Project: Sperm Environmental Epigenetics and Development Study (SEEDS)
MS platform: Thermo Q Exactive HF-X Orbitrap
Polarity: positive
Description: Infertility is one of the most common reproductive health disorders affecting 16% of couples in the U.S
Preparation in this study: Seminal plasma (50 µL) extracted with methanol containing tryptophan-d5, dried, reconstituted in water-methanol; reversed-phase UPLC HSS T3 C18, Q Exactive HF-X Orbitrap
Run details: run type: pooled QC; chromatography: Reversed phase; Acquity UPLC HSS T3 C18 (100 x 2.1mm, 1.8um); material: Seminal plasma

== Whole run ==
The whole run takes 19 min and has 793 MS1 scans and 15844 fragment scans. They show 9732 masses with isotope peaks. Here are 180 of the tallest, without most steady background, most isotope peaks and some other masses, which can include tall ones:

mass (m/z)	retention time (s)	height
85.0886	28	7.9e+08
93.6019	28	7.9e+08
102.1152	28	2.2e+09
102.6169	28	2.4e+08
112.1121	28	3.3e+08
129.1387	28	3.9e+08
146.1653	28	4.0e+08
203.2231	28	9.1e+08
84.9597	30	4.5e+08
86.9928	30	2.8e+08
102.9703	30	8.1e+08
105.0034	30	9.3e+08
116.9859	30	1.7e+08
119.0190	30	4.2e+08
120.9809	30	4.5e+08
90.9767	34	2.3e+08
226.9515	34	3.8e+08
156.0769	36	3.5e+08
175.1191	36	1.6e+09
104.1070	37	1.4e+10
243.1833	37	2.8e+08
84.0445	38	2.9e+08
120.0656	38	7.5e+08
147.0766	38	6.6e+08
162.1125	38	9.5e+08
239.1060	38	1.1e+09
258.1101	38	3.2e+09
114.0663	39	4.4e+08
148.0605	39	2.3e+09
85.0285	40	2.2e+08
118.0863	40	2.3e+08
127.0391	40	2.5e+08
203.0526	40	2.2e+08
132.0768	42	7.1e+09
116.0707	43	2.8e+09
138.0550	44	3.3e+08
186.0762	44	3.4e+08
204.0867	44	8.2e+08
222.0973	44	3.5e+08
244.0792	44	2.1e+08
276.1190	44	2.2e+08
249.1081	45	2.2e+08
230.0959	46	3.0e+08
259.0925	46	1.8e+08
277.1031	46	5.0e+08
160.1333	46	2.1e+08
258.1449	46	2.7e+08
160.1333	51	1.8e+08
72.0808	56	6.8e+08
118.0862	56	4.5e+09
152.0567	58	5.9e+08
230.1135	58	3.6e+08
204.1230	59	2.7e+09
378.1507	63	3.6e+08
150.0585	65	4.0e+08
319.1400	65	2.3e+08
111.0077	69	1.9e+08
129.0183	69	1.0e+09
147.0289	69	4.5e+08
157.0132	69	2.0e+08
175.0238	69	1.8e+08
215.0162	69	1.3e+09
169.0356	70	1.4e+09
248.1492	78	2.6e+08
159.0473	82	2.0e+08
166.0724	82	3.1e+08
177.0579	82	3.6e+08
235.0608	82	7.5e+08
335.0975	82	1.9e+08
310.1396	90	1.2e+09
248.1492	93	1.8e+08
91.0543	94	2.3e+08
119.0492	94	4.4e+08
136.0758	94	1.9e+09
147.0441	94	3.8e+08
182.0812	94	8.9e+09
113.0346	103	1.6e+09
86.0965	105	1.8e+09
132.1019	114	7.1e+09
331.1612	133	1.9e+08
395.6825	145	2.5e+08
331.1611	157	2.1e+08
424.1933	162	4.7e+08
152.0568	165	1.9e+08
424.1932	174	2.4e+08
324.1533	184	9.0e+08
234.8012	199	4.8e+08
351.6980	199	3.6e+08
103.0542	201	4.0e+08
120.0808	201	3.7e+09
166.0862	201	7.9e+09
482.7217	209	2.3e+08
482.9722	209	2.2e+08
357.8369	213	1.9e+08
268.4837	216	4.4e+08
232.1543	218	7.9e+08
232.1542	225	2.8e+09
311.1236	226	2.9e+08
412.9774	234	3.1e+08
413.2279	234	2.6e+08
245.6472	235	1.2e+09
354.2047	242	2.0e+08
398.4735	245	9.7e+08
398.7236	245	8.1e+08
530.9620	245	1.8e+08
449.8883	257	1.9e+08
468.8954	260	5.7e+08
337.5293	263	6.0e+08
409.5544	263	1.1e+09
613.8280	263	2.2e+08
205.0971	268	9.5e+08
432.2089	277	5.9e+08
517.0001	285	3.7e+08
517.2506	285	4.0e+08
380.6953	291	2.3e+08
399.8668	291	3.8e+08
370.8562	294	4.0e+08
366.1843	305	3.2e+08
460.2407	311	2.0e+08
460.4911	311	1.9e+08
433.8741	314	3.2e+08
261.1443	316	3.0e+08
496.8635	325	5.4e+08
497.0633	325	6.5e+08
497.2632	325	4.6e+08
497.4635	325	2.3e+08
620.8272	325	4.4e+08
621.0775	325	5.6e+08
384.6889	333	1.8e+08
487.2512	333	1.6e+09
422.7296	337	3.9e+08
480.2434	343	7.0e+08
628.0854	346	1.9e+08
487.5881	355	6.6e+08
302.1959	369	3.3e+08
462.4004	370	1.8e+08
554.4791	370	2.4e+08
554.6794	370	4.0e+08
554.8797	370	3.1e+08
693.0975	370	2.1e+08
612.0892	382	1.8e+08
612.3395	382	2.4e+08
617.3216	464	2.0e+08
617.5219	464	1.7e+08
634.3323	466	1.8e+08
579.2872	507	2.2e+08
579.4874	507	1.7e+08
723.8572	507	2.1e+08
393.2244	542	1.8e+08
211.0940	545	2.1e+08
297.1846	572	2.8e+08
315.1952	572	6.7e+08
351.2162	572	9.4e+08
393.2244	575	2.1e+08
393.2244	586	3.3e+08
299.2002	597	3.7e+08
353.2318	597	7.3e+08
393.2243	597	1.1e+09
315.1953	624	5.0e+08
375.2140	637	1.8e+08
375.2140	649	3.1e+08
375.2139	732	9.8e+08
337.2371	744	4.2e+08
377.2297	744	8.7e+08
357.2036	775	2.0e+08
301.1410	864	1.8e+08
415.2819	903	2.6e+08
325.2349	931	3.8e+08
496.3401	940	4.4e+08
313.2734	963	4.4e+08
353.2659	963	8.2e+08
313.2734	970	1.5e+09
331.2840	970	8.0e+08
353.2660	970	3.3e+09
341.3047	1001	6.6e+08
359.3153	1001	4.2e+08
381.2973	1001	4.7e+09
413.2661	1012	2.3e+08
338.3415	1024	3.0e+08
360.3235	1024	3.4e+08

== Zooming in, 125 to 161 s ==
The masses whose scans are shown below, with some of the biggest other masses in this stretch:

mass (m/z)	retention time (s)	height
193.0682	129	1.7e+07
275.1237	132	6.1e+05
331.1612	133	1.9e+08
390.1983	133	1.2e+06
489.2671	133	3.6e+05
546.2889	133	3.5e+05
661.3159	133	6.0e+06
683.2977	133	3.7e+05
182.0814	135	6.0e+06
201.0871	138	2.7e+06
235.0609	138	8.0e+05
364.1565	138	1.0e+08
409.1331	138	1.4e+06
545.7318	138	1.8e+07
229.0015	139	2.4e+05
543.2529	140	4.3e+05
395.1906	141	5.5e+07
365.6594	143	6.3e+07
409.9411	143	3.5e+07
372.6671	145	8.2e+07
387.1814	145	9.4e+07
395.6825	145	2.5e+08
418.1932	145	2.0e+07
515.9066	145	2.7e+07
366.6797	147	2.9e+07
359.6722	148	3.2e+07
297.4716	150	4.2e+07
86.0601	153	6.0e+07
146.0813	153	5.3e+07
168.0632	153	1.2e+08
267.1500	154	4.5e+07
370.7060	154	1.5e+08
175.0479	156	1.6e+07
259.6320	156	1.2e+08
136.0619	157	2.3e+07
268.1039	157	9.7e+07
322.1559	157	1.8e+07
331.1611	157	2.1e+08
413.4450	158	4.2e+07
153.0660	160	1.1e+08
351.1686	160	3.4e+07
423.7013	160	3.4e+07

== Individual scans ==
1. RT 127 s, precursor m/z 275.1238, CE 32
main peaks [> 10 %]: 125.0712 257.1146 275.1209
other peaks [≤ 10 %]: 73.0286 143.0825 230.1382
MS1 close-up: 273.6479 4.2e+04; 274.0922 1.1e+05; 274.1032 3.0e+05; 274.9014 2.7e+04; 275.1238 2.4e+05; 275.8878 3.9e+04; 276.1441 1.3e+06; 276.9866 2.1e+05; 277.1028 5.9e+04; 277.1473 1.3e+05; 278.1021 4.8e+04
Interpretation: C11H19N2O6+; most likely C11H18N2O6 as [M+H]+. No structure assigned. Estimated probability 0.98.
Peak assignments: 275.1209 = precursor; 143.0825 = C6H11N2O2+; 125.0712 = C6H9N2O+; 73.0286 = C3H5O2+

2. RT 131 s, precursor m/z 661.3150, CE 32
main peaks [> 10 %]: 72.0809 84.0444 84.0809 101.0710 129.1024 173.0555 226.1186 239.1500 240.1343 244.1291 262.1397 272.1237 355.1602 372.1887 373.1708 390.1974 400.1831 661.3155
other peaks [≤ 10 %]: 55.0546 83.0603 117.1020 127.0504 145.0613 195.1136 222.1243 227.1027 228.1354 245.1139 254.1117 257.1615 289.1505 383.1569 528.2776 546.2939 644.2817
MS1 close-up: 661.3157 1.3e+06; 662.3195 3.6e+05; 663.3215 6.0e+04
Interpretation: C26H45N8O12+; most likely C26H44N8O12 as [M+H]+. No structure assigned. Estimated probability 0.98. Class: Carboxylic acids and derivatives.
Chance of each structure for C26H44N8O12 [M+H]+: CC(C)C(NC(=O)CNC(=O)C(N)CC(=O)O)C(=O)NC(CCC(N)=O)C(=O)NC(CCCCN)C(=O)NC(CC(=O)O)C(=O)O (in silico) (11%); something else (89%)
Peak assignments: 661.3155 = precursor; 383.1569 = C16H23N4O7+; 372.1887 = C15H26N5O6+; 289.1505 = C11H21N4O5+; 272.1237 = C11H18N3O5+; 262.1397 = C10H20N3O5+; 257.1615 = C11H21N4O3+; 244.1291 = C10H18N3O4+; 240.1343 = C11H18N3O3+; 227.1027 = C10H15N2O4+; 226.1186 = C10H16N3O3+; 222.1243 = C11H16N3O2+; 195.1136 = C10H15N2O2+; 173.0555 = C6H9N2O4+; 145.0613 = C5H9N2O3+; 129.1024 = C6H13N2O+; 127.0504 = C5H7N2O2+; 117.1020 = C5H13N2O+; 101.0710 = C4H9N2O+; 84.0809 = C5H10N+; 84.0444 = C4H6NO+; 83.0603 = C4H7N2+; 72.0809 = C4H10N+; 55.0546 = C4H7+

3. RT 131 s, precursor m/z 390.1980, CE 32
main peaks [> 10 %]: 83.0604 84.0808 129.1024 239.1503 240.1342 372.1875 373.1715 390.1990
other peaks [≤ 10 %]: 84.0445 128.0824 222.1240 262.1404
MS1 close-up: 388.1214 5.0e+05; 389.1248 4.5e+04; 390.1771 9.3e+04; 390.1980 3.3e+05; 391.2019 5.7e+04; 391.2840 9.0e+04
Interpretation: Comes out with scan 2, whose fragments include this mass, so it may be a piece broken off in the ion source. From this scan alone: C15H28N5O7+; most likely C15H27N5O7 as [M+H]+. No structure assigned. Estimated probability 1.00. Class: Polypeptides.
Chance of each structure for C15H27N5O7 [M+H]+: Gln-Lys-Asp, NCCCCC(NC(=O)C(N)CCC(N)=O)C(=O)NC(CC(=O)O)C(=O)O (48%); something else (52%)
Peak assignments: 390.1990 = precursor; 373.1715 = C15H25N4O7+; 372.1875 = C15H26N5O6+; 262.1404 = C10H20N3O5+; 240.1342 = C11H18N3O3+; 239.1503 = C11H19N4O2+; 222.1240 = C11H16N3O2+; 129.1024 = C6H13N2O+; 128.0824 = C5H10N3O+; 84.0808 = C5H10N+; 84.0445 = C4H6NO+; 83.0604 = C4H7N2+

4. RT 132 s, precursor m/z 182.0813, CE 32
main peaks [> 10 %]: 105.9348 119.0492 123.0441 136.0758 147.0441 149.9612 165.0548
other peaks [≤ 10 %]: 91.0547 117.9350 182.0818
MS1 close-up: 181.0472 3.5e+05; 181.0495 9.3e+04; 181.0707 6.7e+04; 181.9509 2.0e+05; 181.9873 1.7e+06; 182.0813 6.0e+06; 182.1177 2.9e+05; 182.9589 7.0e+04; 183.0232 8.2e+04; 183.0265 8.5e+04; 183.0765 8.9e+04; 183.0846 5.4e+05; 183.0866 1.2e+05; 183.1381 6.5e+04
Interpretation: [M+H]+ of C9H11NO3. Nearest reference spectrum Tyrosine, NC(Cc1ccc(O)cc1)C(=O)O; the fit is partial, so an isomer is as likely.
Peak assignments: 182.0818 = precursor; 165.0548 = C9H9O3+; 147.0441 = C9H7O2+; 136.0758 = C8H10NO+; 123.0441 = C7H7O2+; 119.0492 = C8H7O+; 91.0547 = C7H7+

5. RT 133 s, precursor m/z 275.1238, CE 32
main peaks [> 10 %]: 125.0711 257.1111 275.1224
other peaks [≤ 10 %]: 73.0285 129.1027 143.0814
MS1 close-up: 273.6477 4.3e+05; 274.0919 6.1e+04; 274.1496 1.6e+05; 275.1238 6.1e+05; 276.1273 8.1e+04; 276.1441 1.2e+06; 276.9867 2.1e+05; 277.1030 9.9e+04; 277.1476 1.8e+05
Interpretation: C11H19N2O6+; most likely C11H18N2O6 as [M+H]+. No structure assigned. Estimated probability 0.98.
Peak assignments: 275.1224 = precursor; 143.0814 = C6H11N2O2+; 129.1027 = C6H13N2O+; 125.0711 = C6H9N2O+; 73.0285 = C3H5O2+

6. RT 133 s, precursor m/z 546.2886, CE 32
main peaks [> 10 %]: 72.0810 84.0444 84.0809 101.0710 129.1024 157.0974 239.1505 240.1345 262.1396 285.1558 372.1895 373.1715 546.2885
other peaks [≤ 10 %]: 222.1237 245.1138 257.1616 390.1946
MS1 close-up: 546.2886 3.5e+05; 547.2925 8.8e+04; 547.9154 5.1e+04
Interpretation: C22H40N7O9+; most likely C22H39N7O9 as [M+H]+. No structure assigned. Estimated probability 0.99.
Chance of each structure for C22H39N7O9 [M+H]+: CC(C)C(NC(=O)CN)C(=O)NC(CCC(N)=O)C(=O)NC(CCCCN)C(=O)NC(CC(=O)O)C(=O)O (in silico) (12%); something else (88%)
Peak assignments: 546.2885 = precursor; 390.1946 = C10H28N7O9+; 373.1715 = C15H25N4O7+; 372.1895 = C17H28N2O7+•; 285.1558 = C12H21N4O4+; 262.1396 = C10H20N3O5+; 257.1616 = C11H21N4O3+; 240.1345 = C11H18N3O3+; 239.1505 = C11H19N4O2+; 222.1237 = C11H16N3O2+; 157.0974 = C7H13N2O2+; 129.1024 = C6H13N2O+; 101.0710 = C4H9N2O+; 84.0809 = C5H10N+; 84.0444 = C4H6NO+; 72.0810 = C4H10N+

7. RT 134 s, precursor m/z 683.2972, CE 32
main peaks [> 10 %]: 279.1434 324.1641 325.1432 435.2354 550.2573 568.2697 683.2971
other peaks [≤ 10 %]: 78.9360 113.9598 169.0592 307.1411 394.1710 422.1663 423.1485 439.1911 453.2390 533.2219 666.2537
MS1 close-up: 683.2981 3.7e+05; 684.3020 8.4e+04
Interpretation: Comes out with scan 2, and together they fit one molecule, C26H44N8O12, as [M+H]+ there and [M+Na]+ here. That would make the ion C26H44N8NaO12+.
Peak assignments: 683.2971 = precursor; 568.2697 = C22H39N7NaO9+; 324.1641 = C12H23N5NaO4+; 169.0592 = C5H10N2NaO3+

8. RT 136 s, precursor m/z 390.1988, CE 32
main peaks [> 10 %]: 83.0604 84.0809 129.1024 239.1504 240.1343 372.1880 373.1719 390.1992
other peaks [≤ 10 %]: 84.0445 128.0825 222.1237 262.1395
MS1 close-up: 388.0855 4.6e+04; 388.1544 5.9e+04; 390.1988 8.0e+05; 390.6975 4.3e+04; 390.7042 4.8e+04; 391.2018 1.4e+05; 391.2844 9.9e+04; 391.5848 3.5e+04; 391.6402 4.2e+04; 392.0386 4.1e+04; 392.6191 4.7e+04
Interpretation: Elutes with scan 2, whose fragments include this mass, so it may be a piece broken off in the ion source. Going by this scan only: C15H28N5O7+; most likely C15H27N5O7 as [M+H]+. No structure assigned. Estimated probability 1.00.
Chance of each structure for C15H27N5O7 [M+H]+: Gln-Lys-Asp, NCCCCC(NC(=O)C(N)CCC(N)=O)C(=O)NC(CC(=O)O)C(=O)O (48%); something else (52%)
Peak assignments: 390.1992 = precursor; 373.1719 = C15H25N4O7+; 372.1880 = C15H26N5O6+; 262.1395 = C10H20N3O5+; 240.1343 = C11H18N3O3+; 239.1504 = C11H19N4O2+; 222.1237 = C11H16N3O2+; 129.1024 = C6H13N2O+; 128.0825 = C5H10N3O+; 84.0809 = C5H10N+; 84.0445 = C4H6NO+; 83.0604 = C4H7N2+

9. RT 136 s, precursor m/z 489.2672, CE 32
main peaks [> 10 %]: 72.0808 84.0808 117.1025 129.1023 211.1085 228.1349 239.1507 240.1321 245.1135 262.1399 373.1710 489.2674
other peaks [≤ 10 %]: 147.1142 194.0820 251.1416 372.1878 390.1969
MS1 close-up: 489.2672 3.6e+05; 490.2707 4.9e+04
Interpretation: C20H37N6O8+; most likely C20H36N6O8 as [M+H]+. No structure assigned. Estimated probability 1.00. Class: Carboxylic acids and derivatives.
Chance of each structure for C20H36N6O8 [M+H]+: CC(C)C(N)C(=O)NC(CCC(N)=O)C(=O)NC(CCCCN)C(=O)NC(CC(=O)O)C(=O)O (in silico) (17%); something else (83%)
Peak assignments: 489.2674 = precursor; 373.1710 = C15H25N4O7+; 372.1878 = C15H26N5O6+; 262.1399 = C10H20N3O5+; 245.1135 = C10H17N2O5+; 239.1507 = C11H19N4O2+; 228.1349 = C10H18N3O3+; 211.1085 = C10H15N2O3+; 194.0820 = C10H12NO3+; 129.1023 = C6H13N2O+; 117.1025 = C5H13N2O+; 84.0808 = C5H10N+; 72.0808 = C4H10N+

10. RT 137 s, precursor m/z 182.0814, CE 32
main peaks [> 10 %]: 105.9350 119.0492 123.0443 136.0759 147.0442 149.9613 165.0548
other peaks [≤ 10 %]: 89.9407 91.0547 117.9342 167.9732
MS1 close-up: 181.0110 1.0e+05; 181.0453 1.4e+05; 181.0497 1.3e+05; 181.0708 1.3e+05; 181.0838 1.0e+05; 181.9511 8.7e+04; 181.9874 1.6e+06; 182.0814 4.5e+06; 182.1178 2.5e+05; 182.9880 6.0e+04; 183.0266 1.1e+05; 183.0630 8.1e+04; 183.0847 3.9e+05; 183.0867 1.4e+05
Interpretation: Best structure, with high confidence: Tyrosine, NC(Cc1ccc(O)cc1)C(=O)O (C9H11NO3, [M+H]+). Estimated probability 1.00.
Chance of each structure for C9H11NO3 [M+H]+: Tyrosine, NC(Cc1ccc(O)cc1)C(=O)O (100%); something else (0%)
Peak assignments: 165.0548 = C9H9O3+; 147.0442 = C9H7O2+; 136.0759 = C8H10NO+ tyrosine immonium; 123.0443 = C7H7O2+; 119.0492 = C8H7O+; 91.0547 = C7H7+ benzyl/tropylium

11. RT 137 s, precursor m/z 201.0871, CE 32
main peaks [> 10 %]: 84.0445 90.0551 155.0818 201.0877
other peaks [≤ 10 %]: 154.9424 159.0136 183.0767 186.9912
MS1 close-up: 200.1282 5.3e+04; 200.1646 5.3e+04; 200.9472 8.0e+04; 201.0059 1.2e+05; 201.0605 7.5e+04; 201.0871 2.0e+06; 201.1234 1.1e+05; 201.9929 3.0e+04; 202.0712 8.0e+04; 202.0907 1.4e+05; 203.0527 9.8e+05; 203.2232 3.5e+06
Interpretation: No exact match. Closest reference: Pyroglutamylglycine, O=C(O)CNC(=O)C1CCC(=O)N1 ([M+H]+ 187.0713), shifted by +14.0157 (+CH2). Formula C8H12N2O4, [M+H]+. The formula is firmer than the structure.
Peak assignments: 201.0877 = precursor; 183.0767 = C8H11N2O3+; 155.0818 = C7H11N2O2+; 90.0551 = C3H8NO2+; 84.0445 = C4H6NO+

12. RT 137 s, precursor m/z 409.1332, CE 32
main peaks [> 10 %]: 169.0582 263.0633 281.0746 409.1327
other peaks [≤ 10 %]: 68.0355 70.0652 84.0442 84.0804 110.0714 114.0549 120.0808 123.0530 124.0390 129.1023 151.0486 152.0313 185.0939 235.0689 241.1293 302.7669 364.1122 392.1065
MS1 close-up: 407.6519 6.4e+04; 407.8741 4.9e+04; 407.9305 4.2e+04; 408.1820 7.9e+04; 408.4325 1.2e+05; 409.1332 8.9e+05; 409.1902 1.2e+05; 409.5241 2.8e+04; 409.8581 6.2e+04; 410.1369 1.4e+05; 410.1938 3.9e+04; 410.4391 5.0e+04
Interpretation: C15H22N4NaO8+; most likely C15H22N4O8 as [M+Na]+. No structure assigned. Estimated probability 0.98.
Chance of each structure for C15H22N4O8 [M+Na]+: NC(=O)CCC(NC(=O)C(CCC(=O)O)NC(=O)C1CCC(=O)N1)C(=O)O (in silico) (19%); something else (81%)
Peak assignments: 409.1327 = precursor; 392.1065 = C15H19N3NaO8+; 364.1122 = C14H19N3NaO7+; 281.0746 = C10H14N2NaO6+; 235.0689 = C9H12N2NaO4+; 185.0939 = C11H14NaO+; 169.0582 = C5H10N2NaO3+; 152.0313 = C5H7NNaO3+; 151.0486 = C5H8N2NaO2+; 129.1023 = C6H13N2O+; 124.0390 = C6H6NO2+; 123.0530 = C4H8N2NaO+; 120.0808 = C8H10N+; 114.0549 = C5H8NO2+; 110.0714 = C5H8N3+; 84.0804 = C5H10N+; 84.0442 = C4H6NO+; 70.0652 = C4H8N+

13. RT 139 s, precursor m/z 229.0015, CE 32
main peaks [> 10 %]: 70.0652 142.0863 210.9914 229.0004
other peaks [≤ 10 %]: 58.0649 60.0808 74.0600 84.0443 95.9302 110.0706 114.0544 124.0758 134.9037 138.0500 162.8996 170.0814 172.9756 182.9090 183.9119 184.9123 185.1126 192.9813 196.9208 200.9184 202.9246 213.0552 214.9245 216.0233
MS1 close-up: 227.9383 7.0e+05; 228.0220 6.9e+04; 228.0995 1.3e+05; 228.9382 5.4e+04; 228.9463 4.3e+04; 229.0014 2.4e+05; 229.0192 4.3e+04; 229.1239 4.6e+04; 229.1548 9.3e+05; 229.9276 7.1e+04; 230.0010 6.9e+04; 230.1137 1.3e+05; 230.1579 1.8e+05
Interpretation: Likely inorganic or metal-containing ion. A better scan would help confirm this. Estimated probability 0.78. The spectrum may be mixed.

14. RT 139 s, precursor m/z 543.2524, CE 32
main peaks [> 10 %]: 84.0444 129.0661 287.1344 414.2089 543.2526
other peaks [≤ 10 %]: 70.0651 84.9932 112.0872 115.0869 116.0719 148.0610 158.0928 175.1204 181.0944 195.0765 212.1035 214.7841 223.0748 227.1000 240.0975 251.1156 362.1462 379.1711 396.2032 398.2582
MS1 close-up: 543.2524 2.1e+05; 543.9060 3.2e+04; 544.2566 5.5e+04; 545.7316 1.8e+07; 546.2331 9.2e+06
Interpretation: C21H35N8O9+; most likely C21H34N8O9 as [M+H]+. No structure assigned. Estimated probability 0.99.
Chance of each structure for C21H34N8O9 [M+H]+: N=C(N)NCCCC(NC(=O)C(CCC(N)=O)NC(=O)C1CCC(=O)N1)C(=O)NC(CCC(=O)O)C(=O)O (in silico) (22%); something else (78%)
Peak assignments: 543.2526 = precursor; 414.2089 = C16H28N7O6+; 379.1711 = C15H27N2O9+; 362.1462 = C16H20N5O5+; 251.1156 = C13H17NO4+•; 240.0975 = C10H14N3O4+; 223.0748 = C15H11O2+; 212.1035 = C9H14N3O3+; 195.0765 = C9H11N2O3+; 158.0928 = C6H12N3O2+; 129.0661 = C5H9N2O2+; 115.0869 = C5H11N2O+; 112.0872 = C5H10N3+; 84.0444 = C4H6NO+; 70.0651 = C4H8N+

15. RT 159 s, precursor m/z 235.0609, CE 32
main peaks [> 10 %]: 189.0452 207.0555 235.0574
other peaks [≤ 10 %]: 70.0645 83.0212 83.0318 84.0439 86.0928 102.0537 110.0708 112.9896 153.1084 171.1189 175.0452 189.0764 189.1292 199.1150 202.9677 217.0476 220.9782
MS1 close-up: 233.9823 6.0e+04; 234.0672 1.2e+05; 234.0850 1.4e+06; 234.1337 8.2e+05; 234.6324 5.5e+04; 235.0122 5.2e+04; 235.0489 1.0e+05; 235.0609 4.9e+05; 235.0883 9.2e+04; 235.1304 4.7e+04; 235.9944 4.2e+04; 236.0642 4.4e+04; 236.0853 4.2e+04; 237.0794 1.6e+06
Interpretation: Unknown.

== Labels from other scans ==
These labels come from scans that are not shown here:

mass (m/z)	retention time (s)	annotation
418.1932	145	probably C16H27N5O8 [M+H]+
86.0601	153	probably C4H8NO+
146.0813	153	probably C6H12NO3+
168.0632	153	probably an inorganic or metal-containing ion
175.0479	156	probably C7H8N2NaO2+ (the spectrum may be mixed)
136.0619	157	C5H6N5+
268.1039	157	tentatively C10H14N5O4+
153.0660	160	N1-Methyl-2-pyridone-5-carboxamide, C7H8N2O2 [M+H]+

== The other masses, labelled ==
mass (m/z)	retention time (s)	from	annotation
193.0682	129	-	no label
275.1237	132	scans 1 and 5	probably C11H18N2O6 [M+H]+
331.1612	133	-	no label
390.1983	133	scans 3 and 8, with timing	C15H28N5O7+, probably an in-source fragment of the molecule that gives 661.3159 (C26H44N8O12)
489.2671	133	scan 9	probably C20H36N6O8 [M+H]+
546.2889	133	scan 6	probably C22H39N7O9 [M+H]+
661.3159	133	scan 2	probably C26H44N8O12 [M+H]+
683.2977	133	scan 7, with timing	probably [M+Na]+ of the molecule that gives 661.3159 (C26H44N8O12)
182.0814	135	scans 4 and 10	Tyrosine, C9H11NO3 [M+H]+
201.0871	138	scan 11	probably C8H12N2O4 [M+H]+
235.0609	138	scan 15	no label
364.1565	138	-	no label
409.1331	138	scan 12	probably C15H22N4O8 [M+Na]+
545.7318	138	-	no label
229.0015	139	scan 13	probably an inorganic or metal-containing ion
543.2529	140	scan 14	probably C21H34N8O9 [M+H]+
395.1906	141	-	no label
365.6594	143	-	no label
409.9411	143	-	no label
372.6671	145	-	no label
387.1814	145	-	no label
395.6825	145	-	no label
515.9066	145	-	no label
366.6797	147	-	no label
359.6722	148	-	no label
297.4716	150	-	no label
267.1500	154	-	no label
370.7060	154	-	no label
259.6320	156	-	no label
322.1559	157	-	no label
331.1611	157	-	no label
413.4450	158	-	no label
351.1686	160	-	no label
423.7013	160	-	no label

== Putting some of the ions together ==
- At 133 s, 3 masses probably come from one molecule, C26H44N8O12: 661.3159 [M+H]+, 683.2977 [M+Na]+ and 390.1983 fragment.